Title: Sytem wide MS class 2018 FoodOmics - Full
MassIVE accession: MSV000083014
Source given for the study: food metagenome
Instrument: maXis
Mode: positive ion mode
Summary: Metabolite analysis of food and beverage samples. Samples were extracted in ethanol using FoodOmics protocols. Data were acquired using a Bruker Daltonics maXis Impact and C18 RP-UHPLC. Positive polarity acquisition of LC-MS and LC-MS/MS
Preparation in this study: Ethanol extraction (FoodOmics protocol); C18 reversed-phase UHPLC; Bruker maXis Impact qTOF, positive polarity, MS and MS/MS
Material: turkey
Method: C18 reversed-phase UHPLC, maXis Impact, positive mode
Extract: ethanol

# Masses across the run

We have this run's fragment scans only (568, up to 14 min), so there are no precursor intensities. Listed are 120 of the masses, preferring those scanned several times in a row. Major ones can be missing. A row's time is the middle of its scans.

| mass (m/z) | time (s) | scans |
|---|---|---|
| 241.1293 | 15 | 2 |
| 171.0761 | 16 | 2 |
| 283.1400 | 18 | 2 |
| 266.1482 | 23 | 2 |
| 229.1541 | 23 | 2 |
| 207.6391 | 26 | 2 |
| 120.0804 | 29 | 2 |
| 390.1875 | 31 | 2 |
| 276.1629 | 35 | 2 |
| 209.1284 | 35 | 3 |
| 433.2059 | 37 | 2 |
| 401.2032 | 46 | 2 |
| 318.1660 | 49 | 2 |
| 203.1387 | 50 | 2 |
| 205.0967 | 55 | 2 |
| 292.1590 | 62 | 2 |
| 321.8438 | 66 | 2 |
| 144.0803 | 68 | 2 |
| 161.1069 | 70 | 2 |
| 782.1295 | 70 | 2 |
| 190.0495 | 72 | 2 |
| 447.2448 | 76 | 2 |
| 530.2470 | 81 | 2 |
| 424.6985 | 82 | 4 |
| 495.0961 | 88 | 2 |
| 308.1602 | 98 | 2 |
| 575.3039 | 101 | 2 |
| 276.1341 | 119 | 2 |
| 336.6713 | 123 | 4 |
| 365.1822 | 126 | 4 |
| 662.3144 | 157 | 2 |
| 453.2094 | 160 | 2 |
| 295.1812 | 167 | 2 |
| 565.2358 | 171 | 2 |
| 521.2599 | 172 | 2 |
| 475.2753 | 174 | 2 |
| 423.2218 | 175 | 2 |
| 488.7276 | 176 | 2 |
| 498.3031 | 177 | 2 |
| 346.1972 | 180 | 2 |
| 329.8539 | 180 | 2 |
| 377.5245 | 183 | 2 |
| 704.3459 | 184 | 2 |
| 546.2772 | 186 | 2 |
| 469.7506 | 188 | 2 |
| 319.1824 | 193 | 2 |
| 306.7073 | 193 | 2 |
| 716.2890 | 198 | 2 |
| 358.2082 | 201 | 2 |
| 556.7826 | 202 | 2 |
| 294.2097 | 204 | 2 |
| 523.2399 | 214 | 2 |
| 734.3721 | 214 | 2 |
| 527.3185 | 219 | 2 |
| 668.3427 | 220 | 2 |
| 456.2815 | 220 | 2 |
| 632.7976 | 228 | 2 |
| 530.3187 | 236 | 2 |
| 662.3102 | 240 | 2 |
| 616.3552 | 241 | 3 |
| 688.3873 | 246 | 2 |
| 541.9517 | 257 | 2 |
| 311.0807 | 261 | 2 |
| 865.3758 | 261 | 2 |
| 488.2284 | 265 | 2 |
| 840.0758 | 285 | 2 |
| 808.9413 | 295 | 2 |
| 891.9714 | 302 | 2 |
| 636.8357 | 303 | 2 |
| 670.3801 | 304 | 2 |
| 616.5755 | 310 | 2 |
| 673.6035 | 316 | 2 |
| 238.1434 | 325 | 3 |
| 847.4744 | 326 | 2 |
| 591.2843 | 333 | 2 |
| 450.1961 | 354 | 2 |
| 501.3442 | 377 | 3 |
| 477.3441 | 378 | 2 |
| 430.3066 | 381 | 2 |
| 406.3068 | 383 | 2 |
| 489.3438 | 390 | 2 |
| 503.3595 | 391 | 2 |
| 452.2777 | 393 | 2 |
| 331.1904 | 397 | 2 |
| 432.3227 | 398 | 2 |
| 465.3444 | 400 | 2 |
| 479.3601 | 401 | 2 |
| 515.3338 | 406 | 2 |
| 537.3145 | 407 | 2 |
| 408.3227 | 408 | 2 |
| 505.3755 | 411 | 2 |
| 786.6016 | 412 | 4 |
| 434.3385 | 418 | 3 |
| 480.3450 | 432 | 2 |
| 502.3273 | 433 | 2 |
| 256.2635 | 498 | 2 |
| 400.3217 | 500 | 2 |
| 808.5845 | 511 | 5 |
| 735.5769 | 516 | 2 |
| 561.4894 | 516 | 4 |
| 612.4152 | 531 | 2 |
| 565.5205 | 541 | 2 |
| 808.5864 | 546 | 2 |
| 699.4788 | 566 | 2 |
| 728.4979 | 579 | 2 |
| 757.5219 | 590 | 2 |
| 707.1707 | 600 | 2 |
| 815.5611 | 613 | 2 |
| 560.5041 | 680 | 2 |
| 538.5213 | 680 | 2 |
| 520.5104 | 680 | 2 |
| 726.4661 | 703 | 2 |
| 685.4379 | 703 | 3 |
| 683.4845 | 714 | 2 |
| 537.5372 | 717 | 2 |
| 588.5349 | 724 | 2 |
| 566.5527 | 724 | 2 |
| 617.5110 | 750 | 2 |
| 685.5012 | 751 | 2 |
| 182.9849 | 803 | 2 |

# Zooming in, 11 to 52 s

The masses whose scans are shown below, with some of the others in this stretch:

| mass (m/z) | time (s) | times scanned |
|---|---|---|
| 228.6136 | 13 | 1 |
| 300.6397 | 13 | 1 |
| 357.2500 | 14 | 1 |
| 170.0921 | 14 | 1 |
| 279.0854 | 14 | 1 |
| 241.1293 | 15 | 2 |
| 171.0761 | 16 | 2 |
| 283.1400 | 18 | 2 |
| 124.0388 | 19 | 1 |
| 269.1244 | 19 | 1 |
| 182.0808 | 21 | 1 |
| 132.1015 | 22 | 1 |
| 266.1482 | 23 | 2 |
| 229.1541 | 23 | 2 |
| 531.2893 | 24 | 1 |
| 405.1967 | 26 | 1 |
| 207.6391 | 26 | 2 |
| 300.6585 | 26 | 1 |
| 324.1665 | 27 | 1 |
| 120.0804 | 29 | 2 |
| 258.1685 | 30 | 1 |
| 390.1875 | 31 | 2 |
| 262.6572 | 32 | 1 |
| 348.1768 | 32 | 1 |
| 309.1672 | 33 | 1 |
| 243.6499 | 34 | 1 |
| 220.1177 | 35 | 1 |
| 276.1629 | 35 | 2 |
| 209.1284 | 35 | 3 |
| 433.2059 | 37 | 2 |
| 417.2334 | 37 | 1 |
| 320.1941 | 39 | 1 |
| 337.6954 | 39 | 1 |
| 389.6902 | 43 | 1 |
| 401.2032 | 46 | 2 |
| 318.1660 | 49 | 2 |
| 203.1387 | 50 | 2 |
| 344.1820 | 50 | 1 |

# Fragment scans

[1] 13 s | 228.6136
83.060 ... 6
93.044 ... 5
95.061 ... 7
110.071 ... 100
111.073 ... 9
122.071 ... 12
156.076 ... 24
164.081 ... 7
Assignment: Not annotated.

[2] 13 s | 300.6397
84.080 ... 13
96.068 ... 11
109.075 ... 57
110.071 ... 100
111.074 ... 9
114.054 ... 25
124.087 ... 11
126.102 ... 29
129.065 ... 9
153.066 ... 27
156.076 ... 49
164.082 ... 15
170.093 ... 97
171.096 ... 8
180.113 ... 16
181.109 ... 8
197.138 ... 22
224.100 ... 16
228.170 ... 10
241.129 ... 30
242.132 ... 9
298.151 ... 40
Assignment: By mass alone: 84.080 C5H10N+.

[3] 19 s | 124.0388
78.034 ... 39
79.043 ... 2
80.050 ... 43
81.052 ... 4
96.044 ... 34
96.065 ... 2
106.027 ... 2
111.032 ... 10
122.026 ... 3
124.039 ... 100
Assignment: Level 2: nicotinic acid | C6H5NO2 | [M+H]+ | O=C(O)c1cccnc1. Class: Pyridines and derivatives.
Fragment ions: 124.039 precursor; 106.027 C6H4NO+ (loss of H2O); 96.044 C5H6NO+ (loss of CO); 80.050 C5H6N+ (loss of CO2); 78.034 C5H4N+ (loss of CH2O2)

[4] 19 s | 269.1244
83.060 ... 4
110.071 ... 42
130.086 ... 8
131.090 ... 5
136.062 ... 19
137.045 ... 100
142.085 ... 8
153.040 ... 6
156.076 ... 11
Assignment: Tentatively N-Acetyl-L-carnosine, CC(=O)NCCC(=O)NC(Cc1cnc[nH]1)C(=O)O or a related isomer (C11H16N4O4, [M+H]+). Likely class: Peptidomimetics. This scan alone may not settle the call.
Fragment ions: 156.076 C6H10N3O2+; 153.040 C5H5N4O2+; 142.085 C7H12NO2+; 137.045 C5H5N4O+; 130.086 C6H12NO2+; 110.071 C5H8N3+; 83.060 C4H7N2+
Ranked candidates for C11H16N4O4 [M+H]+: N-Acetyl-L-carnosine, CC(=O)NCCC(=O)NC(Cc1cnc[nH]1)C(=O)O 0.40; something else 0.60

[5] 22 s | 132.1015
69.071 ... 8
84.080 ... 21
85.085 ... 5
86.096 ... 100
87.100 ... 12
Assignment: Likely formula C6H13NO2 ([M+H]+, ion C6H14NO2+). Likely class: Carboxylic acids and derivatives.
Fragment ions: 86.096 C5H12N+ (loss of CH2O2); 84.080 C5H10N+ (loss of CH4O2)
Ranked candidates for C6H13NO2 [M+H]+: Leucine, CC(C)CC(N)C(=O)O 0.21; Isoleucine, CCC(C)C(N)C(=O)O 0.07; N-Methylvaline, CNC(C(=O)O)C(C)C 0.04; something else 0.68

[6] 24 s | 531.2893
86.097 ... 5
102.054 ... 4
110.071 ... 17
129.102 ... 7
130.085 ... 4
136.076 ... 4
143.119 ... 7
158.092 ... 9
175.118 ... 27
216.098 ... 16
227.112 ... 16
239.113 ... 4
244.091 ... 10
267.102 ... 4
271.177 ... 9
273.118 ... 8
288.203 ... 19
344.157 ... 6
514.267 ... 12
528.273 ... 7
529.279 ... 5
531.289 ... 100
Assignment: By mass alone: 143.119 C7H15N2O+, 102.054 C4H8NO2+, 86.097 C5H12N+.

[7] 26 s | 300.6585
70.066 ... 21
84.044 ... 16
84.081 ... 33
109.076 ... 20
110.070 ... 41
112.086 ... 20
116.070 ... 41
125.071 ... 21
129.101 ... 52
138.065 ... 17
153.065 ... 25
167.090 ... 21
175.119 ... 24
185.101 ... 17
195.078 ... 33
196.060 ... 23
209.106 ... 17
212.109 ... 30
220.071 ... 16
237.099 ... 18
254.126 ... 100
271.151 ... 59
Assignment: By mass alone: 84.081 C5H10N+, 84.044 C4H6NO+, 70.066 C4H8N+.

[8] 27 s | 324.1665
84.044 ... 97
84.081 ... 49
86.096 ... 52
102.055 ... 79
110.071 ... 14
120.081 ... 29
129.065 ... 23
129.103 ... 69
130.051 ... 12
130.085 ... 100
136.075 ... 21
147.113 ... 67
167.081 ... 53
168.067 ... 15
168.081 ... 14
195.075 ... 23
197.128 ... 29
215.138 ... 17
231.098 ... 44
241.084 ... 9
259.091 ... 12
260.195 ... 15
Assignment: By mass alone: 120.081 C8H10N+, 102.055 C4H8NO2+, 86.096 C5H12N+, 84.081 C5H10N+, 84.044 C4H6NO+.

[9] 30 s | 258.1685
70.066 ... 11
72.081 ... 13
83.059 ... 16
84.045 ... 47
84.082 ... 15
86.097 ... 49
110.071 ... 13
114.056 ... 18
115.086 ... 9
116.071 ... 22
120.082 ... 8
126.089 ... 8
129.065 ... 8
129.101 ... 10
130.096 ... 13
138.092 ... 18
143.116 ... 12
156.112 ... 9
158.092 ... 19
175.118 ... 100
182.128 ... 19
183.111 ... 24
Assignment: Tentative composition C13H24NO4+. This spectrum alone may not be enough to confirm it.
Fragment ions: 138.092 C8H12NO+; 116.071 C5H10NO2+; 114.056 C5H8NO2+; 86.097 C5H12N+; 84.082 C5H10N+; 84.045 C4H6NO+; 72.081 C4H10N+; 70.066 C4H8N+

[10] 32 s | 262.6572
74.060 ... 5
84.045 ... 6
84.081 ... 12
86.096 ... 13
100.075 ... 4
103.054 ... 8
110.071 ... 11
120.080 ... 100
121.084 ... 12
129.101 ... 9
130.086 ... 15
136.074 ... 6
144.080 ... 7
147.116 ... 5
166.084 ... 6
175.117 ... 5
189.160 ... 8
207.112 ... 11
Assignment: Unassigned.

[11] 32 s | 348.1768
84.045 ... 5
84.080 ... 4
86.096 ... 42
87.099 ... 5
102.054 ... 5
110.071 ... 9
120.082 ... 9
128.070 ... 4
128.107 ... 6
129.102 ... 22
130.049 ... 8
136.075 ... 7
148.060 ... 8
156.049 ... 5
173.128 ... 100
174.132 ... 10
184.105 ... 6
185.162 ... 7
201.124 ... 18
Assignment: Likely formula C14H25N3O7 ([M+H]+, ion C14H26N3O7+). Likely class: Polypeptides.
Fragment ions: 201.124 C9H17N2O3+; 173.128 C8H17N2O2+; 156.049 C3H10NO6+; 148.060 C5H10NO4+; 136.075 C8H10NO+; 130.049 C5H8NO3+; 128.107 C7H14NO+; 128.070 C6H10NO2+; 120.082 C8H10N+; 110.071 C5H8N3+; 102.054 C4H8NO2+; 86.096 C5H12N+; 84.080 C5H10N+; 84.045 C4H6NO+
Ranked candidates for C14H25N3O7 [M+H]+: Leu-Ser-Glu, CC(C)CC(N)C(=O)NC(CO)C(=O)NC(CCC(=O)O)C(=O)O 0.17; something else 0.83

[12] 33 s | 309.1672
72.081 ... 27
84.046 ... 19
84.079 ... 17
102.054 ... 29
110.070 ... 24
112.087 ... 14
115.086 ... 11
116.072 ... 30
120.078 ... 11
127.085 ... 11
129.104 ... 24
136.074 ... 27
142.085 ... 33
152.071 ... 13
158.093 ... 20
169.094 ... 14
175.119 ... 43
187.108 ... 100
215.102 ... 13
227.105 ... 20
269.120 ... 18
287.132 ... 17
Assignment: Tentative composition C12H25N2O7+. This spectrum alone may not be enough to confirm it.
Fragment ions: 215.102 C9H15N2O4+; 187.108 C8H15N2O3+; 152.071 C8H10NO2+; 142.085 C7H12NO2+; 127.085 C6H11N2O+; 116.072 C5H10NO2+; 115.086 C5H11N2O+; 102.054 C4H8NO2+; 84.079 C5H10N+; 72.081 C4H10N+
Ranked candidates for C12H24N2O7 [M+H]+: fructosyl-lysine, NC(CCCCNCC(=O)C(O)C(O)C(O)CO)C(=O)O 0.41; something else 0.59

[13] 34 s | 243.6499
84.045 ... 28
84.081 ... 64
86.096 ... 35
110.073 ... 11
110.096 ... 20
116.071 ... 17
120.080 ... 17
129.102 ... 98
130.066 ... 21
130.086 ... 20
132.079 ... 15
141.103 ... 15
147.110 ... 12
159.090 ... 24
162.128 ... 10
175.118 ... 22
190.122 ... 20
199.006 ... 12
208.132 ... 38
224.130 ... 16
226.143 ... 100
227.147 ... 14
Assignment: No annotation.

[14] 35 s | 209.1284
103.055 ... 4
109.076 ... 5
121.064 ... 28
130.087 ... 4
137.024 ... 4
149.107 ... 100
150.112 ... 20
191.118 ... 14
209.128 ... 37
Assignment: Composition C11H17N2O2+; not identified further.
Fragment ions: 209.128 precursor; 191.118 C11H15N2O+ (loss of H2O); 149.107 C9H13N2+ (loss of C2H4O2); 130.087 C6H12NO2+ (loss of C5H5N); 121.064 C8H9O+ (loss of C3H8N2O); 109.076 C6H9N2+; 103.055 C8H7+

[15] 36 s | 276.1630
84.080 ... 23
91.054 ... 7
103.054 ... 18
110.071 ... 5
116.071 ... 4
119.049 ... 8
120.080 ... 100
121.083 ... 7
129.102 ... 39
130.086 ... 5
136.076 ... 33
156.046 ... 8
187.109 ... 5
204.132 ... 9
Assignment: By mass alone: 84.080 C5H10N+.

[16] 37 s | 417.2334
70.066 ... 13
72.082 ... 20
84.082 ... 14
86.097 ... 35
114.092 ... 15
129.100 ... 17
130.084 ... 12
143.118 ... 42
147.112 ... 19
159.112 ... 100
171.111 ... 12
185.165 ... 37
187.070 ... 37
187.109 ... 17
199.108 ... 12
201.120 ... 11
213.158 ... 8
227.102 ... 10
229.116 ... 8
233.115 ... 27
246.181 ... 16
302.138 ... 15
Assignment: By mass alone: 86.097 C5H12N+, 84.082 C5H10N+, 72.082 C4H10N+, 70.066 C4H8N+.

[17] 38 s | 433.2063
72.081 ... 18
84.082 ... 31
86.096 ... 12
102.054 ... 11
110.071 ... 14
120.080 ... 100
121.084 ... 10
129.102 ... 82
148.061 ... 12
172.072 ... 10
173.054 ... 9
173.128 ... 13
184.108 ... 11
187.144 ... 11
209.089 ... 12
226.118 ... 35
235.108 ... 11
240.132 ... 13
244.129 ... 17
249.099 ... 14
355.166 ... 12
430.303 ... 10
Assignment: By mass alone: 173.054 C6H9N2O4+, 102.054 C4H8NO2+, 86.096 C5H12N+, 72.081 C4H10N+.

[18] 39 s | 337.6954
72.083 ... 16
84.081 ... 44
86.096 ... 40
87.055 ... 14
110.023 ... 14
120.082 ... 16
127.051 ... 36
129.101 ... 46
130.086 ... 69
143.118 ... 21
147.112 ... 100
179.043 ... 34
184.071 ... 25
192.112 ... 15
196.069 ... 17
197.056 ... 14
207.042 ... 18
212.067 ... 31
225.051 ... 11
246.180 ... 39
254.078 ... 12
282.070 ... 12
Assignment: By mass alone: 120.082 C8H10N+, 110.023 C5H4NO2+, 87.055 C3H7N2O+, 86.096 C5H12N+, 84.081 C5H10N+.

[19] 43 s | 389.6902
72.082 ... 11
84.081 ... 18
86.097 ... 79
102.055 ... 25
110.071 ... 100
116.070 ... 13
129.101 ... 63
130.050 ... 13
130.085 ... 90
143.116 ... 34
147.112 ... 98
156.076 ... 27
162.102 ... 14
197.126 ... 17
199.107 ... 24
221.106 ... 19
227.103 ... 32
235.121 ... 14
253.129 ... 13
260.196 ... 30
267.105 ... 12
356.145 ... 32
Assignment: By mass alone: 147.112 C6H15N2O2+, 130.050 C5H8NO3+, 116.070 C5H10NO2+, 102.055 C4H8NO2+, 86.097 C5H12N+, 84.081 C5H10N+, 72.082 C4H10N+.

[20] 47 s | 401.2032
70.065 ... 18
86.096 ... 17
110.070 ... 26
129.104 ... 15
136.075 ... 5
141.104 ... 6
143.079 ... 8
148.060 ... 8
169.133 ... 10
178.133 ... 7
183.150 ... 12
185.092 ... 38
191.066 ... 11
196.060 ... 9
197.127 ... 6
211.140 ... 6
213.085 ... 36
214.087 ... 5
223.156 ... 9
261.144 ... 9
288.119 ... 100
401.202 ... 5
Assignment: Likely formula C17H28N4O7 ([M+H]+, ion C17H29N4O7+).
Fragment ions: 401.202 precursor; 288.119 C11H18N3O6+; 261.144 C11H21N2O5+; 213.085 C9H13N2O4+; 211.140 C6H19N4O4+; 197.127 C10H17N2O2+; 196.060 C9H10NO4+; 191.066 C6H11N2O5+; 185.092 C8H13N2O3+; 183.150 C10H19N2O+; 178.133 C10H16N3+; 169.133 C9H17N2O+; 148.060 C5H10NO4+; 136.075 C8H10NO+; 110.070 C5H8N3+; 86.096 C5H12N+; 70.065 C4H8N+

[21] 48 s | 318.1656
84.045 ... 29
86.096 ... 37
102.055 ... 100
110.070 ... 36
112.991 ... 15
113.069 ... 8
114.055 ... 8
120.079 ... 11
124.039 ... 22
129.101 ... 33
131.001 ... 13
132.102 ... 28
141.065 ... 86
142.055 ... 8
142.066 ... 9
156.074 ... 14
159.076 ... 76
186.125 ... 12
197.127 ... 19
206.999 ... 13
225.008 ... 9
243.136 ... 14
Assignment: Likely formula C13H23N3O6 ([M+H]+, ion C13H24N3O6+). Likely class: Carboxylic acids and derivatives.
Fragment ions: 197.127 C10H17N2O2+; 159.076 C6H11N2O3+; 142.066 C10H8N+; 141.065 C6H9N2O2+; 132.102 C6H14NO2+; 124.039 C6H6NO2+; 120.079 C8H10N+; 114.055 C5H8NO2+; 113.069 C5H9N2O+; 110.070 C5H8N3+; 102.055 C4H8NO2+; 86.096 C5H12N+; 84.045 C4H6NO+
Ranked candidates for C13H23N3O6 [M+H]+: Gly-Glu-Leu, CC(C)CC(NC(=O)C(CCC(=O)O)NC(=O)CN)C(=O)O 0.11; Gly-Glu-Ile, CCC(C)C(NC(=O)C(CCC(=O)O)NC(=O)CN)C(=O)O 0.08; something else 0.81

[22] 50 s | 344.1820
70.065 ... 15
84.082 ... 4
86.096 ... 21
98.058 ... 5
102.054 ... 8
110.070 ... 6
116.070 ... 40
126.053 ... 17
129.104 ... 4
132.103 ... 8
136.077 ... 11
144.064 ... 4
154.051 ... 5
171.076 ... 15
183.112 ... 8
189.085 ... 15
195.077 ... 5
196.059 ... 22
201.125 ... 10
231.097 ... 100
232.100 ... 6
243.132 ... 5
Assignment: Likely formula C15H25N3O6 ([M+H]+, ion C15H26N3O6+).
Fragment ions: 243.132 C11H19N2O4+; 231.097 C9H15N2O5+; 196.059 C9H10NO4+; 195.077 C9H11N2O3+; 189.085 C7H13N2O4+; 183.112 C9H15N2O2+; 171.076 C7H11N2O3+; 144.064 C6H10NO3+; 116.070 C5H10NO2+; 110.070 C5H8N3+; 102.054 C4H8NO2+; 86.096 C5H12N+; 70.065 C4H8N+
Ranked candidates for C15H25N3O6 [M+H]+: Ile-Asp-Pro, CCC(C)C(N)C(=O)NC(CC(=O)O)C(=O)N1CCCC1C(=O)O 0.29; Leu-Asp-Pro, CC(C)CC(N)C(=O)NC(CC(=O)O)C(=O)N1CCCC1C(=O)O 0.20; Ile-Pro-Asp, CCC(C)C(N)C(=O)N1CCCC1C(=O)NC(CC(=O)O)C(=O)O 0.11; Asp-Leu-Pro, CC(C)CC(NC(=O)C(N)CC(=O)O)C(=O)N1CCCC1C(=O)O 0.03; something else 0.37

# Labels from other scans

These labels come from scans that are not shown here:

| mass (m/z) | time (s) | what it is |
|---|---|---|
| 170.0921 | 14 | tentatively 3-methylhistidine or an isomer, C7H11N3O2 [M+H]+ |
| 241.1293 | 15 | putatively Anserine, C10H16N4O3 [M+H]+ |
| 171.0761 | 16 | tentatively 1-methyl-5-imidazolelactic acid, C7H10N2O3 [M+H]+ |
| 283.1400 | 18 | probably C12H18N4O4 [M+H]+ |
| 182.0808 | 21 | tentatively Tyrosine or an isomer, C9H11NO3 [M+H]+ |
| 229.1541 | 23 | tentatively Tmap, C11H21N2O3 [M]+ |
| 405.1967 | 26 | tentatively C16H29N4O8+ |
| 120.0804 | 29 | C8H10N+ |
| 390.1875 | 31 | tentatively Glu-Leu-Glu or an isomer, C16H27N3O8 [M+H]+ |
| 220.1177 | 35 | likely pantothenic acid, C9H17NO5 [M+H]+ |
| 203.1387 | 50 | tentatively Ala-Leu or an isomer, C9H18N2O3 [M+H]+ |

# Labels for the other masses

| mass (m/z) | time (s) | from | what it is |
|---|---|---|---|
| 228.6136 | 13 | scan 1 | unlabelled |
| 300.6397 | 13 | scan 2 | unlabelled |
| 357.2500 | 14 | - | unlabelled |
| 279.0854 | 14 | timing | probably [M+K]+ of the molecule that gives 241.1293 (putatively Anserine) |
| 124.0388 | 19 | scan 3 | putatively nicotinic acid, C6H5NO2 [M+H]+ |
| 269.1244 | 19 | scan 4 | tentatively N-Acetyl-L-carnosine or an isomer, C11H16N4O4 [M+H]+ |
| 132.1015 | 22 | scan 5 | probably C6H13NO2 [M+H]+ |
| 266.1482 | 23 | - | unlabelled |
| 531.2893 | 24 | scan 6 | unlabelled |
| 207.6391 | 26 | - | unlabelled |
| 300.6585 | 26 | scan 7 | unlabelled |
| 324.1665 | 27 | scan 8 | unlabelled |
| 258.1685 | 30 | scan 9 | tentatively C13H24NO4+ |
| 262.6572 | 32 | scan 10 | unlabelled |
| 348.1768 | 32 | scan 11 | probably C14H25N3O7 [M+H]+ |
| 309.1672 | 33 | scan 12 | tentatively C12H25N2O7+ |
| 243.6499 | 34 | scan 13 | unlabelled |
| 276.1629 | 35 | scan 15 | unlabelled |
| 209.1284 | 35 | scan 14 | C11H17N2O2+ |
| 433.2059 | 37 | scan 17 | unlabelled |
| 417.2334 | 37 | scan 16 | unlabelled |
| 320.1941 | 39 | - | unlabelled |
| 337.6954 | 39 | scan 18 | unlabelled |
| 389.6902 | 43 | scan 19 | unlabelled |
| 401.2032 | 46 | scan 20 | probably C17H28N4O7 [M+H]+ |
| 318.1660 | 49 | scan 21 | probably C13H23N3O6 [M+H]+ |
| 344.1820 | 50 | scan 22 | probably C15H25N3O6 [M+H]+ |

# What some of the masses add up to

- At 15 s, 2 masses probably come from one molecule, putatively Anserine (C10H16N4O3): 241.1293 [M+H]+ and 279.0854 [M+K]+.